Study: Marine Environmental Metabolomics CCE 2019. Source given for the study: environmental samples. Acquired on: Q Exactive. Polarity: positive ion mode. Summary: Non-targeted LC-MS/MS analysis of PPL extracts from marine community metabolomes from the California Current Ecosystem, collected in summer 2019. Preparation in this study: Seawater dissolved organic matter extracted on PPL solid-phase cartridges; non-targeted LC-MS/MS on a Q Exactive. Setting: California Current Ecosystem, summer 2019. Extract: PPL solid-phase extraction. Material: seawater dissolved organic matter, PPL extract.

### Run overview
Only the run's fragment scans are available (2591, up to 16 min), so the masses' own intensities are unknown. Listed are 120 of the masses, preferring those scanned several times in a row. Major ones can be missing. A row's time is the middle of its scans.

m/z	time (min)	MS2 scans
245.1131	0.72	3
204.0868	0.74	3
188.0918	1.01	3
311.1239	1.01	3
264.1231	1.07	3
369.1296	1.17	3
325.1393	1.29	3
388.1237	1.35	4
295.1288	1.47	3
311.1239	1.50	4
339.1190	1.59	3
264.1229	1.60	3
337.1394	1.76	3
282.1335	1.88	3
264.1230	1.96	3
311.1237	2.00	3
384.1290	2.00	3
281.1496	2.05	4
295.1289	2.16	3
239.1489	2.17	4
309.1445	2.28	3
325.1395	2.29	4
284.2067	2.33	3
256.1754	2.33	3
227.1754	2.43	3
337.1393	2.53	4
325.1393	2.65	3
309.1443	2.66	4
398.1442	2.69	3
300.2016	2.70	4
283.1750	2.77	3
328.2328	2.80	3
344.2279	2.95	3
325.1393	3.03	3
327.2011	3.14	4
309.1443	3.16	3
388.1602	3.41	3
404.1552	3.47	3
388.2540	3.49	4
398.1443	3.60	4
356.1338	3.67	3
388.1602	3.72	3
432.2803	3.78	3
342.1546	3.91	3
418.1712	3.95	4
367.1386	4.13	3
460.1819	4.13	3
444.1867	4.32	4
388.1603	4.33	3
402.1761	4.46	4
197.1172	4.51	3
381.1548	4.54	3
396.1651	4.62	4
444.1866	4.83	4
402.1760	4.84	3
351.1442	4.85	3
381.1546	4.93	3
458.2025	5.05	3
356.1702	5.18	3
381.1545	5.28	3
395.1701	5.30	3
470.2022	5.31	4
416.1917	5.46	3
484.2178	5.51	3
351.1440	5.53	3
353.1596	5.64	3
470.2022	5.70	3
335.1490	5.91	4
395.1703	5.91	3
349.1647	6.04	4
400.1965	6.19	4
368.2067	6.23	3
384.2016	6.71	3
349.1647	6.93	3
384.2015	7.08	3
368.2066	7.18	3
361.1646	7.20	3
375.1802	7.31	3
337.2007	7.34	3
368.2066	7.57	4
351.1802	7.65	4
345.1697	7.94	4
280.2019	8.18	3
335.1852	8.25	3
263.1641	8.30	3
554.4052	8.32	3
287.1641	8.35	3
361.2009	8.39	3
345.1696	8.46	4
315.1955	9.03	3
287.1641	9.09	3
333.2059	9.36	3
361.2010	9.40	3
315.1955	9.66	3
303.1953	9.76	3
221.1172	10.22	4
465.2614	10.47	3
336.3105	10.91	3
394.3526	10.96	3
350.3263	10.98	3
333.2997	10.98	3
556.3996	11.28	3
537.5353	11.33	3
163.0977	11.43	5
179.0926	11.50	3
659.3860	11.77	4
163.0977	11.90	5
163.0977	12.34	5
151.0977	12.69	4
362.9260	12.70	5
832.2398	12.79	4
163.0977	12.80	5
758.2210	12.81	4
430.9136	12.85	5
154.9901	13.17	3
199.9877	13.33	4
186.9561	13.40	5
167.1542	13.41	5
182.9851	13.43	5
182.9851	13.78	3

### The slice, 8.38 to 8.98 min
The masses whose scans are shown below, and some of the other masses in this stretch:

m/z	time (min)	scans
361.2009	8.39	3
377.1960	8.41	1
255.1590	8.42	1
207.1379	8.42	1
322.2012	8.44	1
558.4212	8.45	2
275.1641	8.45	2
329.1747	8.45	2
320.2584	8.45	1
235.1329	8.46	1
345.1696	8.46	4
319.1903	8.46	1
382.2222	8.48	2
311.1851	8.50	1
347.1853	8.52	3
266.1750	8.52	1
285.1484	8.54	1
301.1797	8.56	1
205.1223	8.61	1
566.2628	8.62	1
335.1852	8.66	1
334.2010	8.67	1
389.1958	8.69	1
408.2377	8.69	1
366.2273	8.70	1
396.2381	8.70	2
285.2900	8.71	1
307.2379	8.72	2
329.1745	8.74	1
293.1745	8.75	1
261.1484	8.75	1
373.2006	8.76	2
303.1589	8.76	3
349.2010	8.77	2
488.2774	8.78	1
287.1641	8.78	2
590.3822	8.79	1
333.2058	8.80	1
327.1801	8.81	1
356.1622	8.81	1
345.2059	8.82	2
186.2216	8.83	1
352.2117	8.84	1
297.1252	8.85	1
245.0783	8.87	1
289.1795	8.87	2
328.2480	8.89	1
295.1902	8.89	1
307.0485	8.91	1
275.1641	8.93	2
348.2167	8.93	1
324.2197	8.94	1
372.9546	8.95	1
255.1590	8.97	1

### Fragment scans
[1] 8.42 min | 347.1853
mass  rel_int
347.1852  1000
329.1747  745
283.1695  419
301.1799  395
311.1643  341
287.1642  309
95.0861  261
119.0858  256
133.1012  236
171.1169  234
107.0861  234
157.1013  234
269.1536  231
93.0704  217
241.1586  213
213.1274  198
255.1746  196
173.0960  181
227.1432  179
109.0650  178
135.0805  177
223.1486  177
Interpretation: Fragment formulas: 311.1643 C20H23O3+, 301.1799 C19H25O3+, 287.1642 C18H23O3+, 283.1695 C19H23O2+, 119.0858 C9H11+, 95.0861 C7H11+. Ion formula C20H27O5+; adduct and structure open.

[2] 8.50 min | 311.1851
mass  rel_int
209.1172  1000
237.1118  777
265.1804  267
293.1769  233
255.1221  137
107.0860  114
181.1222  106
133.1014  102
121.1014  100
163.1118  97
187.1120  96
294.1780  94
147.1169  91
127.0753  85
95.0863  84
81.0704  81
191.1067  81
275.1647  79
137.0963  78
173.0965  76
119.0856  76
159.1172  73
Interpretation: Fragment formulas: 265.1804 C16H25O3+, 209.1172 C12H17O3+. C17H27O5+; most likely C17H26O5 as [M+H]+. No structure assigned.

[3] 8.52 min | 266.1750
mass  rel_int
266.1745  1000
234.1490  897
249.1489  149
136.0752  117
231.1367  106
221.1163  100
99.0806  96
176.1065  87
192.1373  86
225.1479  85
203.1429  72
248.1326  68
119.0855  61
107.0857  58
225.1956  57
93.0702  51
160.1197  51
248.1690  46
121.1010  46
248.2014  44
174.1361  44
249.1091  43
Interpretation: Ion formula C15H24NO3+; adduct and structure open. This scan alone may not settle the call.

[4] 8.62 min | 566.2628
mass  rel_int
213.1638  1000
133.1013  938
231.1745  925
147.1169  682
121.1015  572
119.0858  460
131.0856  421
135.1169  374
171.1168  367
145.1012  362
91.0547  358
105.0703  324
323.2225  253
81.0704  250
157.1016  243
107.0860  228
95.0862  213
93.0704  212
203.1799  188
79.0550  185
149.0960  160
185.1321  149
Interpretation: Fragment formulas: 231.1745 C16H23O+, 213.1638 C16H21+, 133.1013 C10H13+. A weak lead: SQMG 16:4, C25H40O11S, [M+NH4]+.

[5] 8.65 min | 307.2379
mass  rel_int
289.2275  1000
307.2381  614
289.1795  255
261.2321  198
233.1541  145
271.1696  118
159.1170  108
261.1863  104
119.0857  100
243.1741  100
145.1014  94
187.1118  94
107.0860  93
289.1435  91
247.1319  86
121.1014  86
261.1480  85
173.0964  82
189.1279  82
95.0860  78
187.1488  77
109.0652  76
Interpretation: Assigned product ions: 289.2275 C18H29N2O+, 233.1541 C15H21O2+. Ion formula C18H31N2O2+; adduct and structure open.

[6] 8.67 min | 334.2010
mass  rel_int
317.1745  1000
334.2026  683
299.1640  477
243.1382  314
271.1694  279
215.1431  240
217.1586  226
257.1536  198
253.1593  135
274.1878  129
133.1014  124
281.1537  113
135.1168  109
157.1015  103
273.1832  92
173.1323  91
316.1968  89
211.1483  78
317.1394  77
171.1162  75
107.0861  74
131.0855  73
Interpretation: Fragments: 271.1694 C18H23O2+, 243.1382 C16H19O2+. C19H28NO4+; most likely C19H24O4 as [M+NH4]+. No structure assigned.

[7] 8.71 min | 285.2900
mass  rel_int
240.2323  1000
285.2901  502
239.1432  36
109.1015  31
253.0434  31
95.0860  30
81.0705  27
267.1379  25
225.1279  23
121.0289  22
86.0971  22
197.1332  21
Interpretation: [M+H]+ of C17H36N2O; probably N-[3-(Dimethylamino)propyl]dodecanamide, CCCCCCCCCCCC(=O)NCCCN(C)C or a near isomer.

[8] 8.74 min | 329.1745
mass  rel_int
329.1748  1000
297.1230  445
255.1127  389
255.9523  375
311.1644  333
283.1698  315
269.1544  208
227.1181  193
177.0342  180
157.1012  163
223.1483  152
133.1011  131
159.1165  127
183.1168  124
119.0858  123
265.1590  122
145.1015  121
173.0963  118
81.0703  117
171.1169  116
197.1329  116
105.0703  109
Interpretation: Assigned ions: 311.1644 C20H23O3+, 283.1698 C19H23O2+, 269.1544 C18H21O2+. Ion formula C20H25O4+; adduct and structure open.

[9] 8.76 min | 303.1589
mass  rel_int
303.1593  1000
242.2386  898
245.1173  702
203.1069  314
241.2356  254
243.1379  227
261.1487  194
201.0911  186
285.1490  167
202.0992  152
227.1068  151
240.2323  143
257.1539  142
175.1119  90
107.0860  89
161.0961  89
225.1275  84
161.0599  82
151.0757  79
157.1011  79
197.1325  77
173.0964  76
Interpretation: Assigned ions: 285.1490 C18H21O3+, 261.1487 C16H21O3+, 245.1173 C15H17O3+, 243.1379 C16H19O2+, 203.1069 C13H15O2+, 201.0911 C13H13O2+. Ion formula C18H23O4+; adduct and structure open.

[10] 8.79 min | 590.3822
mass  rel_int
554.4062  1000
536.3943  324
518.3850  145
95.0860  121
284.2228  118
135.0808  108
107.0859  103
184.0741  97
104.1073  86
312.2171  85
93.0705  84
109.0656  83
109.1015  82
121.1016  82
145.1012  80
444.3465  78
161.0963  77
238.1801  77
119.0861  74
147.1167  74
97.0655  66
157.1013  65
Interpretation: Precursor loses HCl to 554.4062. By mass alone: 135.0808 C9H11O+, 107.0859 C8H11+, 104.1073 C5H14NO+, 95.0860 C7H11+, 93.0705 C7H9+.

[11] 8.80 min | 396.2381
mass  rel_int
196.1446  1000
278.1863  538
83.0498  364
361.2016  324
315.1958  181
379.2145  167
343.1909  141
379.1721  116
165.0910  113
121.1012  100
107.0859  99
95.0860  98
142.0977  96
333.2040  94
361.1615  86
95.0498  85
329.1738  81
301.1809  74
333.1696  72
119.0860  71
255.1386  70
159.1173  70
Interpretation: Fragment formulas: 361.2016 C21H29O5+, 315.1958 C20H27O3+, 83.0498 C5H7O+. C21H34NO6+; most likely C21H30O6 as [M+NH4]+. No structure assigned.

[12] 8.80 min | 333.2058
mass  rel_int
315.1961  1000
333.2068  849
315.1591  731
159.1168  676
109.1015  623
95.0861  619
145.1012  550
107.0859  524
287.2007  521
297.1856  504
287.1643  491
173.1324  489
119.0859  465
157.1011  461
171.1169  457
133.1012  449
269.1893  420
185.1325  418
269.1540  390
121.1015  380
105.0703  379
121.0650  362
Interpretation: Assigned ions: 315.1961 C20H27O3+, 159.1168 C12H15+, 109.1015 C8H13+. C20H29O4+; most likely C20H28O4 as [M+H]+. No structure assigned.

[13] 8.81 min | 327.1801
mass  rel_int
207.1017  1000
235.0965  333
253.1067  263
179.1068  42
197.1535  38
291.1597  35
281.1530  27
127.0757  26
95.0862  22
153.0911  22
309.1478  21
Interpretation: Fragment formulas: 207.1017 C12H15O3+, 179.1068 C11H15O2+. C17H27O6+; most likely C17H26O6 as [M+H]+. No structure assigned.

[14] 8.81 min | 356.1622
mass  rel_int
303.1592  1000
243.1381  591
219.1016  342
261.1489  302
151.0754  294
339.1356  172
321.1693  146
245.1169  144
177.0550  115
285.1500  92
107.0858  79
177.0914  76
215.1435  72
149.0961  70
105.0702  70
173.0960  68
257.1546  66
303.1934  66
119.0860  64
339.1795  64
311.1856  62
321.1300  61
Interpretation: Peaks explained: 261.1489 C16H21O3+, 243.1381 C16H19O2+, 219.1016 C13H15O3+, 177.0550 C10H9O3+, 151.0754 C9H11O2+, 107.0858 C8H11+. Ion formula probably C18H27ClNO4+.

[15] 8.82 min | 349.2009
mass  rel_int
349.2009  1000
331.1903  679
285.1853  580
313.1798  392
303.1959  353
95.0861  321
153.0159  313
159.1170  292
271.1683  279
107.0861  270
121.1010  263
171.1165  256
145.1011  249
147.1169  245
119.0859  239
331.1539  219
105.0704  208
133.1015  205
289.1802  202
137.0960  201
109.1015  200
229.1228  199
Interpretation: Peaks explained: 313.1798 C20H25O3+, 285.1853 C19H25O2+. C20H29O5+; most likely C20H28O5 as [M+H]+. No structure assigned.

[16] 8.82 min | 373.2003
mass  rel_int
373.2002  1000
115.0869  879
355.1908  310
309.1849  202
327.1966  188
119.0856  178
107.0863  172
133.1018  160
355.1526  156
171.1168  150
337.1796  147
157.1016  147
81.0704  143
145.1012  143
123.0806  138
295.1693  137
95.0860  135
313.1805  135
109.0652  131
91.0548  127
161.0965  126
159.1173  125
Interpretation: Fragment formulas: 355.1908 C22H27O4+, 309.1849 C21H25O2+. Ion formula C22H29O5+; adduct and structure open.

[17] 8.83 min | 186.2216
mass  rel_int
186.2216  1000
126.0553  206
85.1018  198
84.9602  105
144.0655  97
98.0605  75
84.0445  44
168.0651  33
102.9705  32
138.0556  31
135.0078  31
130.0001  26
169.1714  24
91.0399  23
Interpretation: Ion formula C12H28N+; adduct and structure open.

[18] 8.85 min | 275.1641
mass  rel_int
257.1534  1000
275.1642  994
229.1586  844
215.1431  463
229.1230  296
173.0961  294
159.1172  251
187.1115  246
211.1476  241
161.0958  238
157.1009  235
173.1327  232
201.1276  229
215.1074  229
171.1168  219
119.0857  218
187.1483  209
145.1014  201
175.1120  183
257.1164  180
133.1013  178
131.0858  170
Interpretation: Fragment formulas: 229.1586 C16H21O+, 229.1230 C15H17O2+, 215.1431 C15H19O+, 173.0961 C12H13O+. Ion formula C17H23O3+; adduct and structure open.

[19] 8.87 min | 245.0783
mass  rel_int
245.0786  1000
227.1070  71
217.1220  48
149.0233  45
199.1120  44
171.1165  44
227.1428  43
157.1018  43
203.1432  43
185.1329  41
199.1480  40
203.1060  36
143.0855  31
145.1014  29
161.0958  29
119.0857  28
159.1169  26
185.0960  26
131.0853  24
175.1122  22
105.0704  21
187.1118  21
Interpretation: Fragment formulas: 161.0958 C11H13O+, 149.0233 C8H5O3+, 143.0855 C11H11+, 131.0853 C10H11+, 119.0857 C9H11+, 105.0704 C8H9+. Ion formula probably C12H14NaO4+.

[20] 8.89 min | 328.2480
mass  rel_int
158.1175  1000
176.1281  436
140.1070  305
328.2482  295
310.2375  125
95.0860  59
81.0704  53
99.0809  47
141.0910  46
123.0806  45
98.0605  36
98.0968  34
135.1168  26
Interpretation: Assigned ions: 176.1281 C8H18NO3+, 158.1175 C8H16NO2+, 140.1070 C8H14NO+, 99.0809 C6H11O+, 95.0860 C7H11+, 81.0704 C6H9+. [M+H]+ of C18H33NO4; probably CC(C)CC1NC(=O)CCCCCCCC(C)OC(=O)CC1O or a near isomer.
Structure candidates for C18H33NO4 [M+H]+, most likely first:
- CC(C)CC1NC(=O)CCCCCCCC(C)OC(=O)CC1O, p=32%
- something else, p=68%

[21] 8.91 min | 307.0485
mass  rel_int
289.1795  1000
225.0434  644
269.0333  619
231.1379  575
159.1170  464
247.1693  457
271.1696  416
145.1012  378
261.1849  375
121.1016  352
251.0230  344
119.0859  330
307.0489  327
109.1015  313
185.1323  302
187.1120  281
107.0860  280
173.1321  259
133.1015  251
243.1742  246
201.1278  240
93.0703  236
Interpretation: By mass alone: 121.1016 C9H13+, 119.0859 C9H11+, 109.1015 C8H13+, 107.0860 C8H11+, 93.0703 C7H9+.

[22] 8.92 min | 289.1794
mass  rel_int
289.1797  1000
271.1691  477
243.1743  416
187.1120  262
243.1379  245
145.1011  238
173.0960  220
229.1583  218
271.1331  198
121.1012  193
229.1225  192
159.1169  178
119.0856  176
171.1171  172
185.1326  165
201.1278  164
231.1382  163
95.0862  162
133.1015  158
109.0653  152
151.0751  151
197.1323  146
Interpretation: Assigned ions: 243.1743 C17H23O+, 243.1379 C16H19O2+, 187.1120 C13H15O+. Ion formula C18H25O3+; adduct and structure open.

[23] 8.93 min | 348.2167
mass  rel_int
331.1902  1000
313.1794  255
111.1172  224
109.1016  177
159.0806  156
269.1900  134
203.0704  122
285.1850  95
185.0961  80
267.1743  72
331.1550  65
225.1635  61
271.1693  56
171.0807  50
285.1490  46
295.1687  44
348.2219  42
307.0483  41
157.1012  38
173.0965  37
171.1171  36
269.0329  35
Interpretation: Assigned product ions: 269.1900 C19H25O+, 159.0806 C11H11O+, 111.1172 C8H15+, 109.1016 C8H13+. C20H30NO4+; most likely C20H26O4 as [M+NH4]+. No structure assigned.

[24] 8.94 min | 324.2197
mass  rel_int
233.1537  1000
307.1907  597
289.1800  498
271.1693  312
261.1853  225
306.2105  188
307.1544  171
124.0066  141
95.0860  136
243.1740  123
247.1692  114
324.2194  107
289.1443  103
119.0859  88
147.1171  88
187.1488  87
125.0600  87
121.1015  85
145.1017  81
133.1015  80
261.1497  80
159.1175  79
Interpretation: Likely calcium adduct ion: CaC17H34NO2+.

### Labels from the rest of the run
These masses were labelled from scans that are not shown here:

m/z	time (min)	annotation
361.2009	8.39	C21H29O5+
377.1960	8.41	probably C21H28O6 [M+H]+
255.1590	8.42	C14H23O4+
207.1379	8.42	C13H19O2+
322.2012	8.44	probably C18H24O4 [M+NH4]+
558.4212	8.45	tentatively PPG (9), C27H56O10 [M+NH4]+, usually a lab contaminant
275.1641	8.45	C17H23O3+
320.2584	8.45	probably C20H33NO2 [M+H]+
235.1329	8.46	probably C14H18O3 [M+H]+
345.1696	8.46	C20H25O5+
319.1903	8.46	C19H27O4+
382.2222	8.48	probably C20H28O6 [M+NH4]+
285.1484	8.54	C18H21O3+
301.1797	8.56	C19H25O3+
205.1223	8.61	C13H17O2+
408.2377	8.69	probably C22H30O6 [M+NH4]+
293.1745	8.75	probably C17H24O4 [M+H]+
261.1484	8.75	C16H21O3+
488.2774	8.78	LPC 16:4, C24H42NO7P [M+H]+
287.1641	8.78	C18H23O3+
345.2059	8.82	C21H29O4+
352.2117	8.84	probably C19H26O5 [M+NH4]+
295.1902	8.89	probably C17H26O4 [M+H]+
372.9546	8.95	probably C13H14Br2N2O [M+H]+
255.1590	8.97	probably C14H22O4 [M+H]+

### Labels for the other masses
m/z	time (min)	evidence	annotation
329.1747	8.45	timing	probably [M+H-2H2O]+ of the molecule that gives 382.2222 (C20H28O6)
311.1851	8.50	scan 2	probably C17H26O5 [M+H]+
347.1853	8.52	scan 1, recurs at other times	C20H27O5+ (perhaps background, or a peak's tail)
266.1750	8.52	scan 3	probably C15H24NO3+
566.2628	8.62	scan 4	tentatively SQMG 16:4, C25H40O11S [M+NH4]+
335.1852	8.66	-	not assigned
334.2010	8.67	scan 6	probably C19H24O4 [M+NH4]+
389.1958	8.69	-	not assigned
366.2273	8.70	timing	probably [M+NH4]+ of the molecule that gives 349.2010 (C20H28O5)
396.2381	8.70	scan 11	probably C21H30O6 [M+NH4]+
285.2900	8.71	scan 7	likely N-[3-(Dimethylamino)propyl]dodecanamide or an isomer, C17H36N2O [M+H]+, usually a lab contaminant
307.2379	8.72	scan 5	C18H31N2O2+
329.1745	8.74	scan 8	C20H25O4+
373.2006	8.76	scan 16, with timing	probably [M+H-H2O]+ of the molecule that gives 408.2377 (C22H30O6)
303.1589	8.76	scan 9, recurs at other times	C18H23O4+ (perhaps background, or a peak's tail)
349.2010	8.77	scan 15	probably C20H28O5 [M+H]+
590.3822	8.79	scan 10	not assigned
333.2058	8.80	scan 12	probably C20H28O4 [M+H]+
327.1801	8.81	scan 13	probably C17H26O6 [M+H]+
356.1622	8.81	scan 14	tentatively C18H27ClNO4+
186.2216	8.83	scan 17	probably C12H28N+
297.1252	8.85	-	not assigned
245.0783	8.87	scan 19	tentatively C12H14NaO4+
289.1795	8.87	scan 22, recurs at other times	C18H25O3+ (perhaps background, or a peak's tail)
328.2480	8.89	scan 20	likely CC(C)CC1NC(=O)CCCCCCCC(C)OC(=O)CC1O or an isomer, C18H33NO4 [M+H]+
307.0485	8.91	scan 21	not assigned
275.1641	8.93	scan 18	C17H23O3+
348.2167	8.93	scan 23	probably C20H26O4 [M+NH4]+
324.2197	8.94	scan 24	probably a calcium adduct ion

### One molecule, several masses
- At 8.48 min, 2 masses probably come from one molecule, C20H28O6: 382.2222 [M+NH4]+ and 329.1747 [M+H-2H2O]+.
- At 8.69 min, 2 masses probably come from one molecule, C22H30O6: 408.2377 [M+NH4]+ and 373.2006 [M+H-H2O]+.
- At 8.77 min, 2 masses probably come from one molecule, C20H28O5: 349.2010 [M+H]+ and 366.2273 [M+NH4]+.